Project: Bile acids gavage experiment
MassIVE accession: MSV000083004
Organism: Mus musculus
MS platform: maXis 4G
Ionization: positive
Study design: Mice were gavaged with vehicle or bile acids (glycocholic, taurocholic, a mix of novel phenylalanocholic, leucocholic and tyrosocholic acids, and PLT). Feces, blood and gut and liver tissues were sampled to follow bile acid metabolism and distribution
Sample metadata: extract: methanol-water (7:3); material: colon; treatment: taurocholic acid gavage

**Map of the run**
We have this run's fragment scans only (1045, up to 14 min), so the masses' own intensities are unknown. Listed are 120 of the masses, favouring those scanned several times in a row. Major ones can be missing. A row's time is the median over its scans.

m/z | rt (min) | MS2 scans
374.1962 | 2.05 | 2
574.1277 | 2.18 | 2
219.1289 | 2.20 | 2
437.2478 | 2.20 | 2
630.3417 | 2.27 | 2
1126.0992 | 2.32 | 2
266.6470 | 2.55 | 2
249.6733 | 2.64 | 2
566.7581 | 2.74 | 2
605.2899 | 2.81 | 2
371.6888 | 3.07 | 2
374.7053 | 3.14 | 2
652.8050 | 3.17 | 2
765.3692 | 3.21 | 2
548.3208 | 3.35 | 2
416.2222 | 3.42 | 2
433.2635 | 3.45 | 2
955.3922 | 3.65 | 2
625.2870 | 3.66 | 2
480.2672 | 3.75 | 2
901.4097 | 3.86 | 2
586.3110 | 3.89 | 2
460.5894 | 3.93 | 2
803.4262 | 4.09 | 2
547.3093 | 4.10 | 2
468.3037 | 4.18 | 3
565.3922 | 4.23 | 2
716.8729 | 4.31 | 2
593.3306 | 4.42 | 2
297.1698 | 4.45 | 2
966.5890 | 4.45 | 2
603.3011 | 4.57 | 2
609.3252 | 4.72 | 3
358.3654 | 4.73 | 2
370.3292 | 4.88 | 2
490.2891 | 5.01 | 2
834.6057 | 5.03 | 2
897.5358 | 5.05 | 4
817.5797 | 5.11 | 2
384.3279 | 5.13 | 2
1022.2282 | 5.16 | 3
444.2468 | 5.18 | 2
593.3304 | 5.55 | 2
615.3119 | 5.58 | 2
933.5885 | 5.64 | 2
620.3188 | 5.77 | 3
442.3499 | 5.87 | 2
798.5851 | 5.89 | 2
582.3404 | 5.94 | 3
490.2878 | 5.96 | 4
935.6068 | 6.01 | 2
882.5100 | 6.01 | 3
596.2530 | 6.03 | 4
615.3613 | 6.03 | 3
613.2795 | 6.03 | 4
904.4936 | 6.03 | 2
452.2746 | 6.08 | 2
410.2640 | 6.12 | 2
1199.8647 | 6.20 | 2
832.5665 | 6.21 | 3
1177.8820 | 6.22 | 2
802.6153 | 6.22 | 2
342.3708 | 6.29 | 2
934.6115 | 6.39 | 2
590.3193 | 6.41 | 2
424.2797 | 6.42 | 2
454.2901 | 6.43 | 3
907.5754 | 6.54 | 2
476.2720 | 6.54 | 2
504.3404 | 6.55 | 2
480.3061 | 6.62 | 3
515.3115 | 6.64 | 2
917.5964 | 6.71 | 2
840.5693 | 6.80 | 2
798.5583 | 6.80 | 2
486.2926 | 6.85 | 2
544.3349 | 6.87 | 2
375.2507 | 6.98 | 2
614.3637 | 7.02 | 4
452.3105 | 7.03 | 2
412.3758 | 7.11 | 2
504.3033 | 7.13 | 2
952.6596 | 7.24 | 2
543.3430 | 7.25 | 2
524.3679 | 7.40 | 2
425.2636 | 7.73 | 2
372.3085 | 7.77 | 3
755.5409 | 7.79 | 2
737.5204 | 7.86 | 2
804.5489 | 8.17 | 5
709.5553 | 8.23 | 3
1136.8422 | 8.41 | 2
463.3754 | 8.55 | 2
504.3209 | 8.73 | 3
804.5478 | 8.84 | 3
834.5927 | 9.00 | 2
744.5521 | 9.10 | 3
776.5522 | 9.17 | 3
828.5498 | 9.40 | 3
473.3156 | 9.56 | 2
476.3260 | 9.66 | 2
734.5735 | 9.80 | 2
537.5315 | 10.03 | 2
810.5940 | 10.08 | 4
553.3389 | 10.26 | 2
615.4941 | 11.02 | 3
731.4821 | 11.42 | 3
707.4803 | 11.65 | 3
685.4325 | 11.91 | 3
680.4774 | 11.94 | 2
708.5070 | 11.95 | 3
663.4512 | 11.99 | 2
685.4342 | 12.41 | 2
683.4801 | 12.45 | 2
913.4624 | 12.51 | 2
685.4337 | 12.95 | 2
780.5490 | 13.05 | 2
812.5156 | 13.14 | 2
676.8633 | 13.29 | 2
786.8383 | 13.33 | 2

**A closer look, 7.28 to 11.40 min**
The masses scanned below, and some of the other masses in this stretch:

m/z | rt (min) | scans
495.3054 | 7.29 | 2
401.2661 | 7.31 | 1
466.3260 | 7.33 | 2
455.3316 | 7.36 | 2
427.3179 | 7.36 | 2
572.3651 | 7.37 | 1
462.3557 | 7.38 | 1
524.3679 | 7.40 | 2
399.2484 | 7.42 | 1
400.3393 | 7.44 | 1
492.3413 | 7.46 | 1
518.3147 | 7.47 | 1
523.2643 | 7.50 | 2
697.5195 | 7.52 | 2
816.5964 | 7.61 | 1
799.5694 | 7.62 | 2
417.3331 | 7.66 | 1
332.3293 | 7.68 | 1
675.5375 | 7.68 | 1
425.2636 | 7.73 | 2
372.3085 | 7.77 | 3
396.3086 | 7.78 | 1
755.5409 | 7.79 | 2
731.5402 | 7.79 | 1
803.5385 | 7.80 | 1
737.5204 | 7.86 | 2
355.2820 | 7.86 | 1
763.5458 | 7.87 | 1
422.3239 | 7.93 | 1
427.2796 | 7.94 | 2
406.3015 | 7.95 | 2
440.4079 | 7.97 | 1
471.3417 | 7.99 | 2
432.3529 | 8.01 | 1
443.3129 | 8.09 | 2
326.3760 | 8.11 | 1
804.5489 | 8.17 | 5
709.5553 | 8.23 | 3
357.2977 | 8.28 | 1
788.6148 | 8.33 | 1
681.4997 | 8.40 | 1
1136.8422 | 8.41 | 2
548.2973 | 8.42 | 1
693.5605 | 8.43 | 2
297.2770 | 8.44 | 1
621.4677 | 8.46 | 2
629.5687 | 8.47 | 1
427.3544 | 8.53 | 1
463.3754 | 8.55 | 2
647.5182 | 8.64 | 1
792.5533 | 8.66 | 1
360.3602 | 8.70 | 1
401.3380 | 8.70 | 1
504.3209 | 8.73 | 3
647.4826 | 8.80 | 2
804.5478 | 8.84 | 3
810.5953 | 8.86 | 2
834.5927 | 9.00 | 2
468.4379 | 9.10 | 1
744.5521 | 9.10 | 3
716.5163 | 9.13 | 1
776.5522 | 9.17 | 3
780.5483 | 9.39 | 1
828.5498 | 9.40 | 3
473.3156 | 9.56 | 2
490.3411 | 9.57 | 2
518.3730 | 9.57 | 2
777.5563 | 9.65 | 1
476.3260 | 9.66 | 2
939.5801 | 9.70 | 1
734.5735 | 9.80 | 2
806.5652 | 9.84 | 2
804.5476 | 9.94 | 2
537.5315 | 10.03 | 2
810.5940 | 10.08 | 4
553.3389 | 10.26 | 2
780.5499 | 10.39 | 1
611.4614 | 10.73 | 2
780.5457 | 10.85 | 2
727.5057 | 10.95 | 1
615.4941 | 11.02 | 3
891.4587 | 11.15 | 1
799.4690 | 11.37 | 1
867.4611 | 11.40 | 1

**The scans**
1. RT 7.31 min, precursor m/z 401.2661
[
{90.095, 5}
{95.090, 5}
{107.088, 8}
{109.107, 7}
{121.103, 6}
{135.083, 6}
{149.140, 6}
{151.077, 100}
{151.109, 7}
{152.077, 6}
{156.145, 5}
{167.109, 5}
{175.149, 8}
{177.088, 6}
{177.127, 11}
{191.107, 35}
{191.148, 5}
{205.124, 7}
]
Ion C25H37O4+, likely [M+H]+ of C25H36O4; structure open. Much of the strong signal is not assigned to this ion.

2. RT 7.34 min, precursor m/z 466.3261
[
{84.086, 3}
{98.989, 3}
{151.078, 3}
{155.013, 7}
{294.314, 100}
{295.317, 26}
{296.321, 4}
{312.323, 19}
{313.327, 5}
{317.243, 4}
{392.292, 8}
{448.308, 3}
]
Ion formula C23H49NO6P+; adduct and structure open. A better scan would help confirm this.

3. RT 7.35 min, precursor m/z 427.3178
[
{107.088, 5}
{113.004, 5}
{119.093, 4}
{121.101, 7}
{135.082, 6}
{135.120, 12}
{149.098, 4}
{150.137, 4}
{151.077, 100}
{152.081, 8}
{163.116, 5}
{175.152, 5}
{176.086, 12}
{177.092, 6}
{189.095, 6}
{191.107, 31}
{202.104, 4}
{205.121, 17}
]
Ion formula probably C28H43O3+.
Candidates for C28H42O3 [M+H]+, with the chance of each: 0.15 13'-Hydroxy-gamma-tocotrienol, CC(=CCCC(C)=CCCC(C)=CCCC1(C)CCc2cc(O)c(C)c(C)c2O1)CO; 0.05 Flabellinol, COc1c(C)cc(O)c2c1CC1C2(C)CCC2C1(C)CCC1C(C)(C)C(O)CCC12C; 0.80 none of these
Fragment ions: 121.101: C9H13+; 135.082: C9H11O+; 151.077: C9H11O2+; 177.092: C11H13O2+; 191.107: C12H15O2+

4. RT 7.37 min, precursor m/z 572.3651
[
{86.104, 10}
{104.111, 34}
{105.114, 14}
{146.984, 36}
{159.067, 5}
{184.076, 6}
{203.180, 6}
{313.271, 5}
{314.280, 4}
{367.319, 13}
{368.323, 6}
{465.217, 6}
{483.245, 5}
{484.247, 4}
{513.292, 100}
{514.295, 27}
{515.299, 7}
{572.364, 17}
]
Ion formula C28H56NNaO7P+; adduct and structure open. A better scan would help confirm this.

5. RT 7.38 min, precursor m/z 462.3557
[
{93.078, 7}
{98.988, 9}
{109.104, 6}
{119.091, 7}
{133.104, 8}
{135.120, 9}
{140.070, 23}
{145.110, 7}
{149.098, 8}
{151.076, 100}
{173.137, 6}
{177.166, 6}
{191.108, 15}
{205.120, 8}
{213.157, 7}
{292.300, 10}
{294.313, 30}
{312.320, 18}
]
Ion formula probably C28H48NO4+.
Fragment ions: 149.098: C10H13O+; 151.076: C9H11O2+; 177.166: C13H21+; 191.108: C12H15O2+

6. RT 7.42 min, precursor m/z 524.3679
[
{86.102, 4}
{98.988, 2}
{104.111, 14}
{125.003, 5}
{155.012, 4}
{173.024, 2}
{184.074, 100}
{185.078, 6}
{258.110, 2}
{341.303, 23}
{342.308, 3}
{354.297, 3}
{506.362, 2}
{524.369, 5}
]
Ion formula C26H55NO7P+; adduct and structure open. A better scan would help confirm this.
Fragment ions: 184.074: C5H15NO4P+; 524.369: C26H55NO7P+ precursor

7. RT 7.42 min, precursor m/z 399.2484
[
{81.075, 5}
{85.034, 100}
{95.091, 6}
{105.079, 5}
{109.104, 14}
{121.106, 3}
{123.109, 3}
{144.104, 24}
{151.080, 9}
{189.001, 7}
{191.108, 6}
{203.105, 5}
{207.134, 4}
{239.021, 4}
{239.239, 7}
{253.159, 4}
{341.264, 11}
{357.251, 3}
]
Ion formula probably C23H36NaO4+. This ion alone may not settle the call. Much of the strong signal is not assigned to this ion.

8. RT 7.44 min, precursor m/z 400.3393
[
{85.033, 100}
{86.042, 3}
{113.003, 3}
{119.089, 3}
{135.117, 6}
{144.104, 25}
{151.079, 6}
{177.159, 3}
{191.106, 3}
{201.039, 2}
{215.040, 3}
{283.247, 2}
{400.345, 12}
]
Ion formula probably C23H46NO4+. Much of the strong signal is not assigned to this ion.

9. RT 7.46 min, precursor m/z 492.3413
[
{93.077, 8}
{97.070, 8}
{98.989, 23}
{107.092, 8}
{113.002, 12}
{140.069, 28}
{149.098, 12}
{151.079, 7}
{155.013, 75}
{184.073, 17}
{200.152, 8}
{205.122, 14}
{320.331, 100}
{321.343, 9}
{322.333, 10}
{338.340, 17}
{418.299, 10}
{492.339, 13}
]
Ion formula probably C25H51NO6P+.

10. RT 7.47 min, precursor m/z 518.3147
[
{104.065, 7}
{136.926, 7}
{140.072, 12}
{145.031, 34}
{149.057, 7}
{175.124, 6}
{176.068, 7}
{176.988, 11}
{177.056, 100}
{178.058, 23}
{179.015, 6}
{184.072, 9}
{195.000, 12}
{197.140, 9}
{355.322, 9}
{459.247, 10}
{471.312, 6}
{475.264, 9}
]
Mass differences fit C3H9N to 459.247. Small ions: 140.072 C7H10NO2+.

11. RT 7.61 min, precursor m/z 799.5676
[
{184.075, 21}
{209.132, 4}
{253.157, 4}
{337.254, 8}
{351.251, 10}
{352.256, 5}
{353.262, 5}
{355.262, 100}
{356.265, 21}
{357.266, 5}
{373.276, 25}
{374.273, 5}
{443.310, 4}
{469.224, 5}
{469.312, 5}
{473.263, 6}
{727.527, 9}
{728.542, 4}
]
Ion formula probably C48H79O9+. A better scan would help confirm this.

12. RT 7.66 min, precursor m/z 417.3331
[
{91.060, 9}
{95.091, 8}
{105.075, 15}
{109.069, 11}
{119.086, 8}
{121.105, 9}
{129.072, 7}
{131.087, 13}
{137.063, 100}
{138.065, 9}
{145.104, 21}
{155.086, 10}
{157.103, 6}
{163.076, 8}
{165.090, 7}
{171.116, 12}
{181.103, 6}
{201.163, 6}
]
Ion formula probably C27H45O3+. A better scan would help confirm this. Much of the strong signal is not assigned to this ion.

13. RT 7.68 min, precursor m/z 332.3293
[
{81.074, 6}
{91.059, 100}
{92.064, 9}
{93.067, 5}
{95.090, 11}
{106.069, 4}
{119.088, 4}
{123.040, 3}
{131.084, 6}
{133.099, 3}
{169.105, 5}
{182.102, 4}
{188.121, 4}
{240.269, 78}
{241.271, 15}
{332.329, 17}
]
Ion formula probably C23H42N+. A better scan would help confirm this. Much of the strong signal is not assigned to this ion.

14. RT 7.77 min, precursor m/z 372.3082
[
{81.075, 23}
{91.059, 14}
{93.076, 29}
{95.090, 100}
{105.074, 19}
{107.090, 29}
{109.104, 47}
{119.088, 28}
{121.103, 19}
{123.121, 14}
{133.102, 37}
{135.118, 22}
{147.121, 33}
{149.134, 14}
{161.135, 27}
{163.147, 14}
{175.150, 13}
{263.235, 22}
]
Ion formula C21H42NO4+; adduct and structure open. A better scan would help confirm this. Much of the strong signal is not assigned to this ion.

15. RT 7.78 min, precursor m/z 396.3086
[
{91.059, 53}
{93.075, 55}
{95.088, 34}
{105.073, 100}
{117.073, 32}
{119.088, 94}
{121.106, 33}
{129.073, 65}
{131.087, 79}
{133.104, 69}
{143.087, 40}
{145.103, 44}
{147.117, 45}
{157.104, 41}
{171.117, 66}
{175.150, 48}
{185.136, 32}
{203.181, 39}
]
Ion formula C23H42NO4+; adduct and structure open. A better scan would help confirm this. Much of the strong signal is not assigned to this ion.

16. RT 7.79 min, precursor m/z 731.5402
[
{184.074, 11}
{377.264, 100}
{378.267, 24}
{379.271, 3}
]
Ion formula C42H76NaO8+; adduct and structure open. A better scan would help confirm this.

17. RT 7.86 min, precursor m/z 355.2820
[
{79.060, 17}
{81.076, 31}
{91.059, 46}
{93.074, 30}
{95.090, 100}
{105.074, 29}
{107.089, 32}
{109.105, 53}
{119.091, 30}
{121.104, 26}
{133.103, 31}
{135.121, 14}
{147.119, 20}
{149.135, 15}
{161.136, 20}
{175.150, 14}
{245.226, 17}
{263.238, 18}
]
Ion formula probably C21H39O4+. This ion alone may not settle the call. Much of the strong signal is not assigned to this ion.

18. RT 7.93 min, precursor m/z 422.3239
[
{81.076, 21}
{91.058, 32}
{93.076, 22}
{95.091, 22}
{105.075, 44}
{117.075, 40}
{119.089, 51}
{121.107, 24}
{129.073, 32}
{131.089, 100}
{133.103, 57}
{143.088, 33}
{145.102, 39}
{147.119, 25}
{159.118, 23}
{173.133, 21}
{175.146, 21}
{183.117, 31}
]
Ion C25H44NO4+, likely [M+NH4]+ of C25H40O4; structure open. Much of the strong signal is not assigned to this ion.

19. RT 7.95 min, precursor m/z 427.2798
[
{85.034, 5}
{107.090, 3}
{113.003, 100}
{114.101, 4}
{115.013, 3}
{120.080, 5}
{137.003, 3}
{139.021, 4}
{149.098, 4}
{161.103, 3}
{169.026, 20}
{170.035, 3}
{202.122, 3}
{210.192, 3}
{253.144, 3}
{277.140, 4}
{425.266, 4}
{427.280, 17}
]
Elutes with scan 18, and the two masses fit one molecule, C25H40O4, as [M+NH4]+ there and [M+Na]+ here. The ion is then C25H40NaO4+.

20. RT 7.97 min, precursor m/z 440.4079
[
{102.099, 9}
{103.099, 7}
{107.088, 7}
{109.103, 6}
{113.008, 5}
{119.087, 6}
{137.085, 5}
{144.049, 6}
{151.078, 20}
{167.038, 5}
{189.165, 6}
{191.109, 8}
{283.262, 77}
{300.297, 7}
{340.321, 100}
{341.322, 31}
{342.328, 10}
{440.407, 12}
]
Ion formula probably C27H54NO3+. A better scan would help confirm this.

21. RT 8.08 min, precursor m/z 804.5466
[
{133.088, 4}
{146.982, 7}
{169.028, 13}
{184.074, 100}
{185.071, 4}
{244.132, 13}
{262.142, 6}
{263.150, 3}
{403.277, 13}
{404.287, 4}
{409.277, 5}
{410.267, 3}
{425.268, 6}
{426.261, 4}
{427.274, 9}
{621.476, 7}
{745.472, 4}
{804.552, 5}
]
Ion C46H79NO8P+, likely [M+H]+ of C46H78NO8P; structure open. A better scan would help confirm this.
Fragment ions: 184.074: C5H15NO4P+; 244.132: C8H23NO5P+; 409.277: C27H37O3+; 425.268: C20H42O7P+; 804.552: C46H79NO8P+ precursor

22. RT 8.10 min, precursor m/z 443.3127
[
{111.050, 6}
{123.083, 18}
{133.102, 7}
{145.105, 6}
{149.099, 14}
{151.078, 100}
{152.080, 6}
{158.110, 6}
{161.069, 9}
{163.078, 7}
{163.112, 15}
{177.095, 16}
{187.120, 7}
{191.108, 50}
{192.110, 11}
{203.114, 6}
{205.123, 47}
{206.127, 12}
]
Ion formula probably C28H43O4+. A better scan would help confirm this. Much of the strong signal is not assigned to this ion.

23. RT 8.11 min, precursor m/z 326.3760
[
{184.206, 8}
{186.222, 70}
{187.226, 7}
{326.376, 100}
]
Tentative formulas, best first: C22H48N+, score 0.81. Under C22H48N+: assigned product ions: 186.222 C12H28N+, 184.206 C12H26N+.

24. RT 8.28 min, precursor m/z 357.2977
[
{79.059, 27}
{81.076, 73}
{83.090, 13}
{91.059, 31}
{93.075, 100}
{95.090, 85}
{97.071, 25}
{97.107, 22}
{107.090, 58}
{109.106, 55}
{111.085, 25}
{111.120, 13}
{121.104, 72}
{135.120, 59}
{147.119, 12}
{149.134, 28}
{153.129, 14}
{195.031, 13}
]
Ion formula C21H41O4+; adduct and structure open. Much of the strong signal is not assigned to this ion.

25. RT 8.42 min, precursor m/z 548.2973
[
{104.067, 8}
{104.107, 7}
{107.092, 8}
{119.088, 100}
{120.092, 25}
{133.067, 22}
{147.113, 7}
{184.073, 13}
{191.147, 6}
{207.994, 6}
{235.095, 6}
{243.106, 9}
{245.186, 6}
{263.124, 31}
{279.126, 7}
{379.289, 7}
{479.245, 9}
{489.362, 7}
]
Small ions: 147.113 C6H15N2O2+, 104.107 C5H14NO+.

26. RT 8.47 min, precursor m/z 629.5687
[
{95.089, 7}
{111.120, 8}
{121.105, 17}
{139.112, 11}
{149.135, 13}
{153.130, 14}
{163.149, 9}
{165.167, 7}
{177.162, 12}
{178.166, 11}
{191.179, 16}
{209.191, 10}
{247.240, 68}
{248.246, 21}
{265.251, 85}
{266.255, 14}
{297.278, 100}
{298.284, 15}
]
Small ions: 163.149 C12H19+, 139.112 C9H15O+.

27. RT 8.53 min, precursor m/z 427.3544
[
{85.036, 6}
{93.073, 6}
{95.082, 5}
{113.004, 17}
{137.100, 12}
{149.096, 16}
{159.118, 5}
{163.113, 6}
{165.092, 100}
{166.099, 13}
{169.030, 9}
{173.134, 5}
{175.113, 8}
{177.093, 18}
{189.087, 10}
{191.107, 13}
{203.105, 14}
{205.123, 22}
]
Ion C29H47O2+, likely [M+H]+ of C29H46O2; structure open. Class: Prenol lipids.
Candidates for C29H46O2 [M+H]+, with the chance of each: 0.09 CC(C)=CCCC(C)=CCCC(C)CCCC1(C)CCc2c(C)c(O)c(C)c(C)c2O1; 0.04 CC(C)=CCCC(C)CCCC(C)=CCCC1(C)CCc2c(C)c(O)c(C)c(C)c2O1 (in silico); 0.87 none of these
Fragment ions: 149.096: C10H13O+; 159.118: C12H15+; 163.113: C11H15O+; 165.092: C10H13O2+; 166.099: C10H14O2+•; 173.134: C13H17+; 175.113: C12H15O+; 191.107: C12H15O2+; 205.123: C13H17O2+

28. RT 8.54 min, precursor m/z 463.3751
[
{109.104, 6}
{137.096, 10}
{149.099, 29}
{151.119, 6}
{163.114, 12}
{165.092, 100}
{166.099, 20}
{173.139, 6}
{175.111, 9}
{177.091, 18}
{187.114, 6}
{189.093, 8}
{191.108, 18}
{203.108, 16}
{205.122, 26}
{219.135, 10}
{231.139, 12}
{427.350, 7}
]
Ion C29H51O4+, likely [M+H]+ of C29H50O4; structure open. A better scan would help confirm this.
Fragment ions: 137.096: C9H13O+; 163.114: C11H15O+; 165.092: C10H13O2+; 166.099: C10H14O2+•; 189.093: C12H13O2+; 191.108: C12H15O2+; 203.108: C13H15O2+; 231.139: C15H19O2+

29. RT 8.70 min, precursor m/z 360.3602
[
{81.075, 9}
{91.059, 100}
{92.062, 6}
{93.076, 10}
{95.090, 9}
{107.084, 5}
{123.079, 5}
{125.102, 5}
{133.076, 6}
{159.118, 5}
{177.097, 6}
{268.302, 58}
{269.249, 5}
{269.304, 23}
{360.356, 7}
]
Ion formula C25H46N+; adduct and structure open. A better scan would help confirm this. Much of the strong signal is not assigned to this ion.

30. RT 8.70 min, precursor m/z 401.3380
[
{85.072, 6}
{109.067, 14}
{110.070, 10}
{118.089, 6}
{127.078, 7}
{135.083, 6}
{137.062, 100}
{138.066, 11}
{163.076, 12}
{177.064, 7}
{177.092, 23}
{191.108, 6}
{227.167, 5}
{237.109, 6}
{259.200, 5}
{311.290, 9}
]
Ion formula probably C27H45O2+. A better scan would help confirm this. Much of the strong signal is not assigned to this ion.

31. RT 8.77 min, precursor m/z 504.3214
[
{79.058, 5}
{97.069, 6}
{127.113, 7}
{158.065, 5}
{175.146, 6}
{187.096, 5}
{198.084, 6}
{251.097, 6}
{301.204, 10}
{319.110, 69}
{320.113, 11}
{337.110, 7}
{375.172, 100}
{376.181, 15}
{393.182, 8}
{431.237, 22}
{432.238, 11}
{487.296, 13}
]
Ion formula probably C29H47NO4P+.

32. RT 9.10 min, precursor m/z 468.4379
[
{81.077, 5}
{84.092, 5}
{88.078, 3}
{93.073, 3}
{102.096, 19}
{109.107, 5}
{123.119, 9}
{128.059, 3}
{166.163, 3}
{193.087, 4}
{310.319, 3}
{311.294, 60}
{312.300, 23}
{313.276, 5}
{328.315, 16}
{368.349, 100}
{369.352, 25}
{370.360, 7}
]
Ion formula C29H58NO3+; adduct and structure open. A better scan would help confirm this.

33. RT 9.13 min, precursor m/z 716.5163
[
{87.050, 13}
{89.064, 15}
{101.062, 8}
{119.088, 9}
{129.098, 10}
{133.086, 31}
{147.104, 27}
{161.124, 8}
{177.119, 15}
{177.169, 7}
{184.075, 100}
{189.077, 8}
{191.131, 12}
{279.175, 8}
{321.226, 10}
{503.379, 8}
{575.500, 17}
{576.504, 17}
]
Ion formula probably C39H75NO8P+. A better scan would help confirm this.
Fragment ions: 147.104: C10H13N+•; 184.075: C5H15NO4P+; 189.077: C8H13O5+; 191.131: C12H17NO+•; 279.175: C20H23O+

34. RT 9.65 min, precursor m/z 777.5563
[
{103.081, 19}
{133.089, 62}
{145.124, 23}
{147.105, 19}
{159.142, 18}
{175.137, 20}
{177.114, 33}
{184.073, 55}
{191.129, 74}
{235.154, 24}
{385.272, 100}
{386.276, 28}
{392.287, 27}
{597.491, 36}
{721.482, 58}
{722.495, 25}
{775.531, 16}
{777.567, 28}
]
Ion formula probably C45H79NO7P+. The selected precursor is its M+1 isotope peak.

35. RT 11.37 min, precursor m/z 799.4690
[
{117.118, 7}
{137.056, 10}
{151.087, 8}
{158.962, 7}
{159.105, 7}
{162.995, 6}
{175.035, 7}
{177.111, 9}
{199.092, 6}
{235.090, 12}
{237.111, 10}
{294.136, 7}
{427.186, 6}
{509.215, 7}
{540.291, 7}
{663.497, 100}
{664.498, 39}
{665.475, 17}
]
Small ions: 151.087 C8H11N2O+.

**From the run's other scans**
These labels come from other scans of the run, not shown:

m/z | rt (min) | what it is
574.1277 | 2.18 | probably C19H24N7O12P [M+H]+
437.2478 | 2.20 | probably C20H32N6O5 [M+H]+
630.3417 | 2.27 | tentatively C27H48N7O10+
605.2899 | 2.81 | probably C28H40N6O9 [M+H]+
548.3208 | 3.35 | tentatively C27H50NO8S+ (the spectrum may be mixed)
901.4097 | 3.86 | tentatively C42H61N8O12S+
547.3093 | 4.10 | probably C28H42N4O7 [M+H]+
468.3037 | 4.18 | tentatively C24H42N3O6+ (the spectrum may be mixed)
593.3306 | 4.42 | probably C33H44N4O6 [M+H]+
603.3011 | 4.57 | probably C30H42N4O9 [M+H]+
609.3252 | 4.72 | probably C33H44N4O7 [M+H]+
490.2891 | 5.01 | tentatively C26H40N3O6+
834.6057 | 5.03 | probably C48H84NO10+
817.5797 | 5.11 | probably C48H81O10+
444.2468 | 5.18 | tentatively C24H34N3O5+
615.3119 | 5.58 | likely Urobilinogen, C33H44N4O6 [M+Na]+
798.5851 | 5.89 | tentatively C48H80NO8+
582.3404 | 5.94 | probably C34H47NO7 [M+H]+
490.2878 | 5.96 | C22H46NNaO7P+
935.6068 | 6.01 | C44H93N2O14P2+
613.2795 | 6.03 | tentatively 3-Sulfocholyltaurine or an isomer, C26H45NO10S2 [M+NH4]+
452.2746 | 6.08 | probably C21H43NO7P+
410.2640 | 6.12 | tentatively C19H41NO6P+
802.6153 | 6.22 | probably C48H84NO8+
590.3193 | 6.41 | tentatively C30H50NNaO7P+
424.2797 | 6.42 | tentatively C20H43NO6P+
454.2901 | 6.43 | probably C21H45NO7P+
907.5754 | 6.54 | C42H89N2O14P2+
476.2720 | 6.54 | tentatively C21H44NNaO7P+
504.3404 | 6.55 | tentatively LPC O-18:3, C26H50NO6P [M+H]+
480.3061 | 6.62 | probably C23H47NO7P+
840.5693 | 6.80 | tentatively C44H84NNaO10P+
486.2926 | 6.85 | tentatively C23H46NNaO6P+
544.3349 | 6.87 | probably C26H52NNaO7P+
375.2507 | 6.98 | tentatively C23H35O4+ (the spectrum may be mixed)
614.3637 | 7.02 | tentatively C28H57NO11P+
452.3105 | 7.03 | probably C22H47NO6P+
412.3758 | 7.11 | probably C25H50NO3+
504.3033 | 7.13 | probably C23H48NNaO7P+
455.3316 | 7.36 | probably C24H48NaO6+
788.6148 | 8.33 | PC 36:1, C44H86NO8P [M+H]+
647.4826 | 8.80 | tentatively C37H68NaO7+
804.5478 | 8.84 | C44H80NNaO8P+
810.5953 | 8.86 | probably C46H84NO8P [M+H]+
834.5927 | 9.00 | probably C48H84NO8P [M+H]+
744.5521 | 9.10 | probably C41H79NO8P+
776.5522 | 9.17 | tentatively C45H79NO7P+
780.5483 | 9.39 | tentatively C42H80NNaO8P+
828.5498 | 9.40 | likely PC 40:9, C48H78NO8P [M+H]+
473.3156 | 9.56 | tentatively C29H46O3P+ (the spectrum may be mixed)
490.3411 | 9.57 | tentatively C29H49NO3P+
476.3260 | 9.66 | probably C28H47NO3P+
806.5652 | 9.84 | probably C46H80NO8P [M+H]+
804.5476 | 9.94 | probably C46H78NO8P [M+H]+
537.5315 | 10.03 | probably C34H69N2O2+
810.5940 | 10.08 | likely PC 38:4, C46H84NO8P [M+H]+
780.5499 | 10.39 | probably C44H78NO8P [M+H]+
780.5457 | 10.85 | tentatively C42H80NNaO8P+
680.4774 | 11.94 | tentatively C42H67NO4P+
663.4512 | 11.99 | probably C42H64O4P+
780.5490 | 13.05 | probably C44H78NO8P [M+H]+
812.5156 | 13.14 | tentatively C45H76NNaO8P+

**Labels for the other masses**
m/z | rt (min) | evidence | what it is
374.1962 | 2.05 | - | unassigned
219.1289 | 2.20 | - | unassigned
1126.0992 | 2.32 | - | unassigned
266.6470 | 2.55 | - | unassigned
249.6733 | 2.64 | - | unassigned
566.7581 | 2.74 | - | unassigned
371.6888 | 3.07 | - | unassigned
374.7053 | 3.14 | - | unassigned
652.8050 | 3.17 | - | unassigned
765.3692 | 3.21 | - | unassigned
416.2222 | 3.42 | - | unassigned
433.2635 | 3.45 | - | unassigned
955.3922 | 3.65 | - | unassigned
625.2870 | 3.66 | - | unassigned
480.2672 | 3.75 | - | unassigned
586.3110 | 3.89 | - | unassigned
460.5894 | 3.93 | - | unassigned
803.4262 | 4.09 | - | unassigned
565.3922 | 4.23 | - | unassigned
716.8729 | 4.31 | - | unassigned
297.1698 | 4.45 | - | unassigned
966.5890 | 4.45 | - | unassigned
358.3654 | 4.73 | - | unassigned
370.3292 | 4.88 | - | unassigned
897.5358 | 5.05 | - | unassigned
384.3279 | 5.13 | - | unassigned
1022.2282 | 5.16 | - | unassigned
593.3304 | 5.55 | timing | probably [M+H]+ of the molecule that gives 615.3119 (likely Urobilinogen)
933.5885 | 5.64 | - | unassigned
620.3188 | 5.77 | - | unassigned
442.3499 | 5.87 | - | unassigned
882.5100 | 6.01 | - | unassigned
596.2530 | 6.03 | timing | probably [M+H]+ of the molecule that gives 613.2795 (tentatively 3-Sulfocholyltaurine or an isomer)
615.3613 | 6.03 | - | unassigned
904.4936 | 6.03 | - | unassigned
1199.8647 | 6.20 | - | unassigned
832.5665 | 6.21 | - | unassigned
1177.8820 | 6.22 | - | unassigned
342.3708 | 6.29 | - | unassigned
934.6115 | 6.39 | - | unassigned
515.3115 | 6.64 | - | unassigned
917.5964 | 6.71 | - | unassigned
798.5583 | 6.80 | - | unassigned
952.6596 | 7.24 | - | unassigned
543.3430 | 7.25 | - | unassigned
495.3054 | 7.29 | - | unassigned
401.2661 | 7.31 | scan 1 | probably C25H36O4 [M+H]+ (the spectrum may be mixed)
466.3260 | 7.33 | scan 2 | probably C23H49NO6P+
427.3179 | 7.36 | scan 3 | tentatively C28H43O3+
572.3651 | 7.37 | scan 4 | probably C28H56NNaO7P+
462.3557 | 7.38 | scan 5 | tentatively C28H48NO4+
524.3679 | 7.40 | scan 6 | probably C26H55NO7P+
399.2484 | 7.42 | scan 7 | tentatively C23H36NaO4+ (the spectrum may be mixed)
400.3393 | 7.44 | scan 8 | tentatively C23H46NO4+ (the spectrum may be mixed)
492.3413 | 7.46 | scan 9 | tentatively C25H51NO6P+
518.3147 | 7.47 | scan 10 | unassigned
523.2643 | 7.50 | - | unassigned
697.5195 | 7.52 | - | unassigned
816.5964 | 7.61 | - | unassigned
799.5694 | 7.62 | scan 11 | tentatively C48H79O9+
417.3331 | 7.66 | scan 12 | tentatively C27H45O3+ (the spectrum may be mixed)
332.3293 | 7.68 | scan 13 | tentatively C23H42N+ (the spectrum may be mixed)
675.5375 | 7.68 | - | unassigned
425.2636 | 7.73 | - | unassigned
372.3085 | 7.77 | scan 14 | probably C21H42NO4+ (the spectrum may be mixed)
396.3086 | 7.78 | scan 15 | probably C23H42NO4+ (the spectrum may be mixed)
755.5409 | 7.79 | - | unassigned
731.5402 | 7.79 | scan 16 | probably C42H76NaO8+
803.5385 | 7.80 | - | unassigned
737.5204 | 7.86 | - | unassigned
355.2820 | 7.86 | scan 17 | tentatively C21H39O4+ (the spectrum may be mixed)
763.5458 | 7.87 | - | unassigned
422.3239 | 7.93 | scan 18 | probably C25H40O4 [M+NH4]+ (the spectrum may be mixed)
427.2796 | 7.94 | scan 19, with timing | probably [M+Na]+ of the molecule that gives 422.3239 (C25H40O4)
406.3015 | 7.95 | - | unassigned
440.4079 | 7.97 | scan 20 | tentatively C27H54NO3+
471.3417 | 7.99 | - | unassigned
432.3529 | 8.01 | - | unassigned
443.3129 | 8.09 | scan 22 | tentatively C28H43O4+ (the spectrum may be mixed)
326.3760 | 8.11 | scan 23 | unassigned
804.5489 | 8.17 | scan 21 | probably C46H78NO8P [M+H]+
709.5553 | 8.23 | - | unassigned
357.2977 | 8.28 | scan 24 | probably C21H41O4+ (the spectrum may be mixed)
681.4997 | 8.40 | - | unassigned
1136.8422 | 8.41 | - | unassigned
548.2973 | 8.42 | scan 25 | unassigned
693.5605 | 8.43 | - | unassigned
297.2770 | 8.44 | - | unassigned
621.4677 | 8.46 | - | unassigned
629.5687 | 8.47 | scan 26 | unassigned
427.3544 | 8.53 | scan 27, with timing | probably [M+H-2H2O]+ of the molecule that gives 463.3754 (C29H50O4)
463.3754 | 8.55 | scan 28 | probably C29H50O4 [M+H]+
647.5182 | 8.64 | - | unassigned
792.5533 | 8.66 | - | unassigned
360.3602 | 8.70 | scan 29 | probably C25H46N+ (the spectrum may be mixed)
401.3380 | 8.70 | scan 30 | tentatively C27H45O2+ (the spectrum may be mixed)
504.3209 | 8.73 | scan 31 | tentatively C29H47NO4P+
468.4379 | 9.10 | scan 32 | probably C29H58NO3+
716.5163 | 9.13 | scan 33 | tentatively C39H75NO8P+
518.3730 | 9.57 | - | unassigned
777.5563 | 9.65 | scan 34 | perhaps an isotope peak of C45H79NO7P+
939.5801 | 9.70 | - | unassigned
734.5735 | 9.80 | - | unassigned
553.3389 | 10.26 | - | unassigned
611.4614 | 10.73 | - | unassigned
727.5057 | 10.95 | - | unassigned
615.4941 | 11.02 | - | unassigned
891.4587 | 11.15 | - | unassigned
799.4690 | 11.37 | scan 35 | unassigned
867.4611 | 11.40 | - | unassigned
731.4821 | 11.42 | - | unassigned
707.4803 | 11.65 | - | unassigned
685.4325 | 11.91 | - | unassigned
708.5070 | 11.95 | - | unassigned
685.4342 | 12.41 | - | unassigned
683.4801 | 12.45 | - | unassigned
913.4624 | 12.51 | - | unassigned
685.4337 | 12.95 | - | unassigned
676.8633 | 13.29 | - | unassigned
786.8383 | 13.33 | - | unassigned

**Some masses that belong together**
- At 5.58 min, 2 masses probably come from one molecule, likely Urobilinogen (C33H44N4O6): 615.3119 [M+Na]+ and 593.3304 [M+H]+.
- At 6.03 min, 2 masses probably come from one molecule, tentatively 3-Sulfocholyltaurine or an isomer (C26H45NO10S2): 613.2795 [M+NH4]+ and 596.2530 [M+H]+.
- At 7.93 min, 2 masses probably come from one molecule, C25H40O4: 422.3239 [M+NH4]+ and 427.2796 [M+Na]+.
- At 8.55 min, 2 masses probably come from one molecule, C29H50O4: 463.3754 [M+H]+ and 427.3544 [M+H-2H2O]+.